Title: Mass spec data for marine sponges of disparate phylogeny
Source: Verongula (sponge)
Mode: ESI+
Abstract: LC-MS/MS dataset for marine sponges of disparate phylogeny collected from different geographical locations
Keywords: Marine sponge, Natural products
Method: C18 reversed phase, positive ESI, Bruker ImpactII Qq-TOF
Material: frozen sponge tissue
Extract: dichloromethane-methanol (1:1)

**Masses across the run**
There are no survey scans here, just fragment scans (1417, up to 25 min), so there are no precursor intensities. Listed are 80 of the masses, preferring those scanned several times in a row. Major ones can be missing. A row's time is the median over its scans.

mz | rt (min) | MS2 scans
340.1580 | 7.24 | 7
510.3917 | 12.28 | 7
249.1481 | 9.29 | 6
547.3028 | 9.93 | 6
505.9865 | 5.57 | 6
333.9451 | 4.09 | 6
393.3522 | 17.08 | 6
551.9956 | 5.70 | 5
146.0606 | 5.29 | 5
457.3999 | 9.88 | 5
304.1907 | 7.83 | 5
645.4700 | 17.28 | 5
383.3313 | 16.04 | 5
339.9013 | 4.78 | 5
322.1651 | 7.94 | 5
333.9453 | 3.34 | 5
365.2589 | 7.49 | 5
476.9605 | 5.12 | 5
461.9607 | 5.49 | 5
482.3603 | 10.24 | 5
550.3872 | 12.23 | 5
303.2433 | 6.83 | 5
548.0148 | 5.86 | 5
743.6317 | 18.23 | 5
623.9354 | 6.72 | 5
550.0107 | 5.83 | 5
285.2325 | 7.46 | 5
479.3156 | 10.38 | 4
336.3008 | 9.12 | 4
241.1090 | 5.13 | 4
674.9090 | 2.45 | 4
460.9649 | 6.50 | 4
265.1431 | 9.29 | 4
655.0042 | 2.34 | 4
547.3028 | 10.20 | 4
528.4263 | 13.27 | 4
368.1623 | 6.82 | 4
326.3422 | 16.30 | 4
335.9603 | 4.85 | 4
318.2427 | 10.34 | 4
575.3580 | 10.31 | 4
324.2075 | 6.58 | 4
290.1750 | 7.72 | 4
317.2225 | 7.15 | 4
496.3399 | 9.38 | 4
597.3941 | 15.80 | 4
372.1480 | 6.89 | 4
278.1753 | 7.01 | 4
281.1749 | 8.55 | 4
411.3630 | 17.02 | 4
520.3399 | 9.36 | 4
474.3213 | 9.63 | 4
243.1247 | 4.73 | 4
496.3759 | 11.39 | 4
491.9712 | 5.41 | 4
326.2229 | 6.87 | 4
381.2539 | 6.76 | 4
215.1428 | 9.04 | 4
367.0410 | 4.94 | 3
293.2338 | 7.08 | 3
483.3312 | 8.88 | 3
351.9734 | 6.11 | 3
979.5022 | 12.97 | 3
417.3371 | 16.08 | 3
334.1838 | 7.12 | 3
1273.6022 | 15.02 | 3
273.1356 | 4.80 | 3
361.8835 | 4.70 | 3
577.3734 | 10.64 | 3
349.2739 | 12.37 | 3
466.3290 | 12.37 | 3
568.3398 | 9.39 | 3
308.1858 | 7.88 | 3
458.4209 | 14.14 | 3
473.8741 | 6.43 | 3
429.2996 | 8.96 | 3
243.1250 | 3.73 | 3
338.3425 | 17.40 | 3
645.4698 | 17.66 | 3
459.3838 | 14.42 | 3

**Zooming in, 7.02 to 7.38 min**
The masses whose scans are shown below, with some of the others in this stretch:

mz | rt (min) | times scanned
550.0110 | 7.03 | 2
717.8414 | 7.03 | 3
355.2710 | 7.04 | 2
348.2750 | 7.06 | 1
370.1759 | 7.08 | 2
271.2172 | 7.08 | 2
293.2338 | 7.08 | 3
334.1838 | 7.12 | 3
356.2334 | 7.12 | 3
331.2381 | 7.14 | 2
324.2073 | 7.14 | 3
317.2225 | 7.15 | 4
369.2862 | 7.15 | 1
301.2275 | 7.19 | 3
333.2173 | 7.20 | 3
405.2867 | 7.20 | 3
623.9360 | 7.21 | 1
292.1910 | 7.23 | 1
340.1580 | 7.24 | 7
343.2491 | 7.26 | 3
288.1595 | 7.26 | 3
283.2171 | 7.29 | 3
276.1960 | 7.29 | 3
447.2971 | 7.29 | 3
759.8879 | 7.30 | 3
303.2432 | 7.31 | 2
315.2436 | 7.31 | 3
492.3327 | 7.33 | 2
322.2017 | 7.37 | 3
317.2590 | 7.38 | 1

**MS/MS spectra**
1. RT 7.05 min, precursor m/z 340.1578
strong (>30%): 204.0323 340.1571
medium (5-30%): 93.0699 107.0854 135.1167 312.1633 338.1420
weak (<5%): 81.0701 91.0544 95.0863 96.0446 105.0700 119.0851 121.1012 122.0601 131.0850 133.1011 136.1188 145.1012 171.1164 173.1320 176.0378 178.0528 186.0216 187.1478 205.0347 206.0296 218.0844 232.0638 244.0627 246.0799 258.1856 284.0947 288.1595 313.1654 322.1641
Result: Best ion formula, uncertain: C17H26NO4S+. Estimated probability 0.53.
Fragment ions:
- m/z 91.0544 C7H7+
- m/z 93.0699 C7H9+
- m/z 95.0863 C7H11+
- m/z 105.0700 C8H9+
- m/z 107.0854 C8H11+
- m/z 119.0851 C9H11+
- m/z 121.1012 C9H13+
- m/z 122.0601 C7H8NO+
- m/z 131.0850 C10H11+
- m/z 135.1167 C10H15+
- m/z 145.1012 C11H13+
- m/z 171.1164 C13H15+
- m/z 173.1320 C13H17+
- m/z 176.0378 C6H10NO3S+
- m/z 186.0216 C7H8NO3S+
- m/z 187.1478 C14H19+
- m/z 204.0323 C7H10NO4S+
- m/z 218.0844 C9H16NO3S+
- m/z 232.0638 C9H14NO4S+
- m/z 246.0799 C10H16NO4S+
- m/z 258.1856 C17H24NO+
- m/z 288.1595 C17H22NO3+
- m/z 312.1633 C16H26NO3S+
- m/z 340.1571 C17H26NO4S+ (precursor)

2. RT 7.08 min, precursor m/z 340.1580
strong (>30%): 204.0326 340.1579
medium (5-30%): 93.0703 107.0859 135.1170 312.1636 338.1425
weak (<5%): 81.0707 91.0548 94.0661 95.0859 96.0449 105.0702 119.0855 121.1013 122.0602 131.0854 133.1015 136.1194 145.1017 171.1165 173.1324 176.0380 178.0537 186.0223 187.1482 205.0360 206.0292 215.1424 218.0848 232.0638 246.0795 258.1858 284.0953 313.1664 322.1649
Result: Best ion formula, uncertain: C17H26NO4S+. Estimated probability 0.53.
Fragment ions:
- m/z 93.0703 C7H9+
- m/z 94.0661 C6H8N+
- m/z 95.0859 C7H11+
- m/z 96.0449 C5H6NO+
- m/z 105.0702 C8H9+
- m/z 107.0859 C8H11+
- m/z 119.0855 C9H11+
- m/z 121.1013 C9H13+
- m/z 122.0602 C7H8NO+
- m/z 135.1170 C10H15+
- m/z 145.1017 C11H13+
- m/z 173.1324 C13H17+
- m/z 176.0380 C6H10NO3S+
- m/z 187.1482 C14H19+
- m/z 204.0326 C7H10NO4S+
- m/z 218.0848 C9H16NO3S+
- m/z 232.0638 C9H14NO4S+
- m/z 258.1858 C17H24NO+
- m/z 312.1636 C16H26NO3S+
- m/z 340.1579 C17H26NO4S+ (precursor)

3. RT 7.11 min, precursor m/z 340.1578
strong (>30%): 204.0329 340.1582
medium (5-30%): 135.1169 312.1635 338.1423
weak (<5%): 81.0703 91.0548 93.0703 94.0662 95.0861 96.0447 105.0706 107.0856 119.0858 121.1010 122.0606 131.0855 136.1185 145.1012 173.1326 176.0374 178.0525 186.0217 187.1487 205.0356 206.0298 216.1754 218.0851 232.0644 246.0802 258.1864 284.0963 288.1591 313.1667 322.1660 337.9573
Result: Best ion formula, uncertain: C17H26NO4S+. Estimated probability 0.53.
Fragment ions:
- m/z 93.0703 C7H9+
- m/z 96.0447 C5H6NO+
- m/z 105.0706 C8H9+
- m/z 107.0856 C8H11+
- m/z 122.0606 C7H8NO+
- m/z 135.1169 C10H15+
- m/z 145.1012 C11H13+
- m/z 173.1326 C13H17+
- m/z 176.0374 C6H10NO3S+
- m/z 187.1487 C14H19+
- m/z 204.0329 C7H10NO4S+
- m/z 218.0851 C9H16NO3S+
- m/z 232.0644 C9H14NO4S+
- m/z 312.1635 C16H26NO3S+
- m/z 340.1582 C17H26NO4S+ (precursor)

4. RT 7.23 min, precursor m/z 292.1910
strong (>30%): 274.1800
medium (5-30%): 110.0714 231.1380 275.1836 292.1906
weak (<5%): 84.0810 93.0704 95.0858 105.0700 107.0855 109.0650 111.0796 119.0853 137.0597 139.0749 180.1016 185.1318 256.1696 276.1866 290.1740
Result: Likely formula C17H25NO3 ([M+H]+, ion C17H26NO3+). Estimated probability 0.83.
Fragment ions:
- m/z 93.0704 C7H9+
- m/z 139.0749 C8H11O2+
- m/z 180.1016 C10H14NO2+
- m/z 231.1380 C15H19O2+
- m/z 256.1696 C17H22NO+
- m/z 274.1800 C17H24NO2+
- m/z 292.1906 C17H26NO3+ (precursor)

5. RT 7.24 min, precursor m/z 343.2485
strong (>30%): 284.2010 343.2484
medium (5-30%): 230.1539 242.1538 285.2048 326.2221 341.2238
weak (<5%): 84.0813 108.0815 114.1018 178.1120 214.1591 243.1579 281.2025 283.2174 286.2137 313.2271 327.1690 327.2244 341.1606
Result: Likely formula C20H30N4O ([M+H]+, ion C20H31N4O+). Estimated probability 0.87.
Fragment ions:
- m/z 84.0813 C5H10N+
- m/z 108.0815 C7H10N+
- m/z 114.1018 C5H12N3+
- m/z 214.1591 C15H20N+
- m/z 230.1539 C15H20NO+
- m/z 242.1538 C16H20NO+
- m/z 283.2174 C19H27N2+
- m/z 284.2010 C19H26NO+
- m/z 326.2221 C20H28N3O+
- m/z 343.2484 C20H31N4O+ (precursor)

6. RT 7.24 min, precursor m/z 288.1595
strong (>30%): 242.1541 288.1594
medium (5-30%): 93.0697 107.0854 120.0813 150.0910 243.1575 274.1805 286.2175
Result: Composition C17H22NO3+; not identified further. Estimated probability 0.99.
Fragment ions:
- m/z 93.0697 C7H9+
- m/z 107.0854 C8H11+
- m/z 120.0813 C8H10N+
- m/z 150.0910 C9H12NO+
- m/z 242.1541 C16H20NO+
- m/z 288.1594 C17H22NO3+ (precursor)

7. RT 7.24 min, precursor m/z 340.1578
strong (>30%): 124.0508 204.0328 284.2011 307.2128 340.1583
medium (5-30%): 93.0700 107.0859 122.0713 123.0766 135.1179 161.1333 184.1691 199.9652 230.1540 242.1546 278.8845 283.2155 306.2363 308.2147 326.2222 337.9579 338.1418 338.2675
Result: Small ions: 124.0508 C5H6N3O+, 122.0713 C6H8N3+, 107.0859 C8H11+, 93.0700 C7H9+. No formula scored well. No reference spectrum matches.

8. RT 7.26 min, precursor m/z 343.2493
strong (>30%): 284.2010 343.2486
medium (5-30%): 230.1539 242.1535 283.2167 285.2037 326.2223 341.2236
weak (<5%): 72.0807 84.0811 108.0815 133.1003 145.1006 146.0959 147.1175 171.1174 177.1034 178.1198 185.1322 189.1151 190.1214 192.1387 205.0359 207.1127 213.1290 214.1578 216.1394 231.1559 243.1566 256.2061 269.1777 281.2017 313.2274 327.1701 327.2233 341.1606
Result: Likely formula C20H30N4O ([M+H]+, ion C20H31N4O+). Estimated probability 0.89.
Fragment ions:
- m/z 84.0811 C5H10N+
- m/z 108.0815 C7H10N+
- m/z 133.1003 C10H13+
- m/z 147.1175 C11H15+
- m/z 185.1322 C14H17+
- m/z 192.1387 C12H18NO+
- m/z 230.1539 C15H20NO+
- m/z 242.1535 C16H20NO+
- m/z 281.2017 C19H25N2+
- m/z 283.2167 C19H27N2+
- m/z 284.2010 C19H26NO+
- m/z 326.2223 C20H28N3O+
- m/z 343.2486 C20H31N4O+ (precursor)

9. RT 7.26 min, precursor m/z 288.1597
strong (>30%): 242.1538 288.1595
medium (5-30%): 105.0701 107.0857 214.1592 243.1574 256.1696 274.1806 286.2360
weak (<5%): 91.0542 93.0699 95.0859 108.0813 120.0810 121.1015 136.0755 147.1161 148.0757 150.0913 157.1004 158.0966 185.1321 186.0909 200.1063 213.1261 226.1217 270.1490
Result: Likely formula C17H21NO3 ([M+H]+, ion C17H22NO3+). Estimated probability 0.89.
Fragment ions:
- m/z 91.0542 C7H7+
- m/z 93.0699 C7H9+
- m/z 95.0859 C7H11+
- m/z 105.0701 C8H9+
- m/z 107.0857 C8H11+
- m/z 108.0813 C7H10N+
- m/z 120.0810 C8H10N+
- m/z 121.1015 C9H13+
- m/z 136.0755 C8H10NO+
- m/z 147.1161 C11H15+
- m/z 148.0757 C9H10NO+
- m/z 150.0913 C9H12NO+
- m/z 158.0966 C11H12N+
- m/z 185.1321 C14H17+
- m/z 186.0909 C12H12NO+
- m/z 200.1063 C13H14NO+
- m/z 214.1592 C15H20N+
- m/z 226.1217 C15H16NO+
- m/z 242.1538 C16H20NO+
- m/z 270.1490 C17H20NO2+
- m/z 288.1595 C17H22NO3+ (precursor)

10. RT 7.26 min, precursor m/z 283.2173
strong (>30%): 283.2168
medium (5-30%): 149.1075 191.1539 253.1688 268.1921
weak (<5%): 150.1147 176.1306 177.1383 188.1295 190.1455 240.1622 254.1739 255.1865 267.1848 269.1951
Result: Composition C19H27N2+; not identified further. Estimated probability 0.97.
Fragment ions:
- m/z 149.1075 C9H13N2+
- m/z 150.1147 C9H14N2+•
- m/z 176.1306 C11H16N2+•
- m/z 177.1383 C11H17N2+
- m/z 190.1455 C12H18N2+•
- m/z 191.1539 C12H19N2+
- m/z 240.1622 C16H20N2+•
- m/z 253.1688 C17H21N2+
- m/z 255.1865 C17H23N2+
- m/z 267.1848 C18H23N2+
- m/z 283.2168 C19H27N2+ (precursor)

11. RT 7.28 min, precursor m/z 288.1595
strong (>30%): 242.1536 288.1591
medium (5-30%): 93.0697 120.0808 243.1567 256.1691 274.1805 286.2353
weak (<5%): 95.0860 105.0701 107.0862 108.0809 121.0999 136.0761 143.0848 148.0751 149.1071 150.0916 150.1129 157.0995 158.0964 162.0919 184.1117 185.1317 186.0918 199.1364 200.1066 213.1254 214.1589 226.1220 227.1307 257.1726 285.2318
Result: Likely formula C17H21NO3 ([M+H]+, ion C17H22NO3+). Estimated probability 0.87.
Fragment ions:
- m/z 93.0697 C7H9+
- m/z 95.0860 C7H11+
- m/z 105.0701 C8H9+
- m/z 107.0862 C8H11+
- m/z 108.0809 C7H10N+
- m/z 120.0808 C8H10N+
- m/z 136.0761 C8H10NO+
- m/z 143.0848 C11H11+
- m/z 148.0751 C9H10NO+
- m/z 150.0916 C9H12NO+
- m/z 150.1129 C6H16NO3+
- m/z 158.0964 C11H12N+
- m/z 185.1317 C14H17+
- m/z 186.0918 C12H12NO+
- m/z 200.1066 C13H14NO+
- m/z 214.1589 C15H20N+
- m/z 226.1220 C15H16NO+
- m/z 242.1536 C16H20NO+
- m/z 288.1591 C17H22NO3+ (precursor)

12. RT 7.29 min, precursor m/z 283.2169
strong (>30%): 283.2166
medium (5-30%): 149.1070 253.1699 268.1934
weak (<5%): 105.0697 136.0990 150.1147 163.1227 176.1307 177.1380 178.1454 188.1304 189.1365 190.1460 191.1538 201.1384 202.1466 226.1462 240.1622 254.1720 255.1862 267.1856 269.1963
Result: Composition C19H27N2+; not identified further. Estimated probability 0.97.
Fragment ions:
- m/z 105.0697 C8H9+
- m/z 136.0990 C8H12N2+•
- m/z 149.1070 C9H13N2+
- m/z 150.1147 C9H14N2+•
- m/z 163.1227 C10H15N2+
- m/z 176.1307 C11H16N2+•
- m/z 177.1380 C11H17N2+
- m/z 178.1454 C11H18N2+•
- m/z 188.1304 C12H16N2+•
- m/z 190.1460 C12H18N2+•
- m/z 191.1538 C12H19N2+
- m/z 201.1384 C13H17N2+
- m/z 202.1466 C13H18N2+•
- m/z 226.1462 C15H18N2+•
- m/z 240.1622 C16H20N2+•
- m/z 253.1699 C17H21N2+
- m/z 255.1862 C17H23N2+
- m/z 267.1856 C18H23N2+
- m/z 268.1934 C18H24N2+•
- m/z 283.2166 C19H27N2+ (precursor)

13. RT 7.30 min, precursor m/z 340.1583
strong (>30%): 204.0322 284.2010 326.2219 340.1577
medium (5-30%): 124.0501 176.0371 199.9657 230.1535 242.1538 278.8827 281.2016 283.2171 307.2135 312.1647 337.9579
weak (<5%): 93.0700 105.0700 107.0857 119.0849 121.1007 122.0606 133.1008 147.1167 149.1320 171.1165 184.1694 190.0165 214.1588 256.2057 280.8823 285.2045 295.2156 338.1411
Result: Small ions: 171.1165 C13H15+, 147.1167 C11H15+, 133.1008 C10H13+, 124.0501 C5H6N3O+, 119.0849 C9H11+, 107.0857 C8H11+, 105.0700 C8H9+, 93.0700 C7H9+. No formula scored well. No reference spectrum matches.

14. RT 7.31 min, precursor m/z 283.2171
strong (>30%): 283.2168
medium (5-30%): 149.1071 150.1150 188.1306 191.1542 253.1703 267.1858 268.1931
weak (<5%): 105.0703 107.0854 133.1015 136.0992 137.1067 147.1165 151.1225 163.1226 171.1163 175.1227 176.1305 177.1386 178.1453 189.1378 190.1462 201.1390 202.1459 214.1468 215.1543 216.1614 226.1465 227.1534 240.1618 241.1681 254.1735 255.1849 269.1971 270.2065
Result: Composition C19H27N2+; not identified further. Estimated probability 0.97.
Fragment ions:
- m/z 105.0703 C8H9+
- m/z 107.0854 C8H11+
- m/z 133.1015 C10H13+
- m/z 136.0992 C8H12N2+•
- m/z 137.1067 C8H13N2+
- m/z 147.1165 C11H15+
- m/z 149.1071 C9H13N2+
- m/z 150.1150 C9H14N2+•
- m/z 151.1225 C9H15N2+
- m/z 163.1226 C10H15N2+
- m/z 171.1163 C13H15+
- m/z 175.1227 C11H15N2+
- m/z 176.1305 C11H16N2+•
- m/z 177.1386 C11H17N2+
- m/z 188.1306 C12H16N2+•
- m/z 189.1378 C12H17N2+
- m/z 190.1462 C12H18N2+•
- m/z 191.1542 C12H19N2+
- m/z 201.1390 C13H17N2+
- m/z 202.1459 C13H18N2+•
- m/z 215.1543 C14H19N2+
- m/z 227.1534 C15H19N2+
- m/z 240.1618 C16H20N2+•
- m/z 253.1703 C17H21N2+
- m/z 255.1849 C17H23N2+
- m/z 267.1858 C18H23N2+
- m/z 268.1931 C18H24N2+•
- m/z 283.2168 C19H27N2+ (precursor)

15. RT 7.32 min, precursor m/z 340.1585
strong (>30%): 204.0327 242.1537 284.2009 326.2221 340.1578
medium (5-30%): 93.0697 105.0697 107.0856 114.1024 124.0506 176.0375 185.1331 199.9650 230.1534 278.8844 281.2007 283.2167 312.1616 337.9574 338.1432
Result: Small ions: 124.0506 C5H6N3O+, 114.1024 C5H12N3+, 107.0856 C8H11+, 105.0697 C8H9+, 93.0697 C7H9+. No formula scored well. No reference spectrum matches.

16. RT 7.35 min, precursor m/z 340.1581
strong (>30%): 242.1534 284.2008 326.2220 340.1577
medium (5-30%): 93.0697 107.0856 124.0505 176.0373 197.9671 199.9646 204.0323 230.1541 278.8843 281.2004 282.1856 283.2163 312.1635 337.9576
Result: Small ions: 124.0505 C5H6N3O+, 107.0856 C8H11+, 93.0697 C7H9+. No formula scored well. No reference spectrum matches.

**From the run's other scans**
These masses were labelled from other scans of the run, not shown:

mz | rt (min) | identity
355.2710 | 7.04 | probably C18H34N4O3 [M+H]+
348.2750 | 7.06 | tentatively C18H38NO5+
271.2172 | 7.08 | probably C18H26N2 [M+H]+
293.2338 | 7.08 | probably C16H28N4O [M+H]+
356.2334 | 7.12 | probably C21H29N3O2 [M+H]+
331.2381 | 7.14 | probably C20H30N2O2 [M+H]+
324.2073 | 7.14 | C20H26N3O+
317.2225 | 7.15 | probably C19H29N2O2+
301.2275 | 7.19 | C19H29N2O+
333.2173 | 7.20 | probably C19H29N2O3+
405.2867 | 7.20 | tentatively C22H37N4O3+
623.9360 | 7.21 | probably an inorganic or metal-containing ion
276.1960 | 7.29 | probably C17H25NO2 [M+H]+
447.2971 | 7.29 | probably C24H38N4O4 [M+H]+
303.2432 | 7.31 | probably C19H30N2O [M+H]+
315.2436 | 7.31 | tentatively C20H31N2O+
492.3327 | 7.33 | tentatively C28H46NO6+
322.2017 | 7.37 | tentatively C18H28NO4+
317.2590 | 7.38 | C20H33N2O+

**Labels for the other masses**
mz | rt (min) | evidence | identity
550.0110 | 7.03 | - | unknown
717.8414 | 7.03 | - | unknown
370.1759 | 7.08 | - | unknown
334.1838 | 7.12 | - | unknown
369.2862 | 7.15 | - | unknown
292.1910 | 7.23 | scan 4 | probably C17H25NO3 [M+H]+
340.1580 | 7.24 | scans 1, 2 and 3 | tentatively C17H26NO4S+
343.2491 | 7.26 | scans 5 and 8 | probably C20H30N4O [M+H]+
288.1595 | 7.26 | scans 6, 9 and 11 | probably C17H21NO3 [M+H]+
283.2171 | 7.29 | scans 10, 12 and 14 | C19H27N2+
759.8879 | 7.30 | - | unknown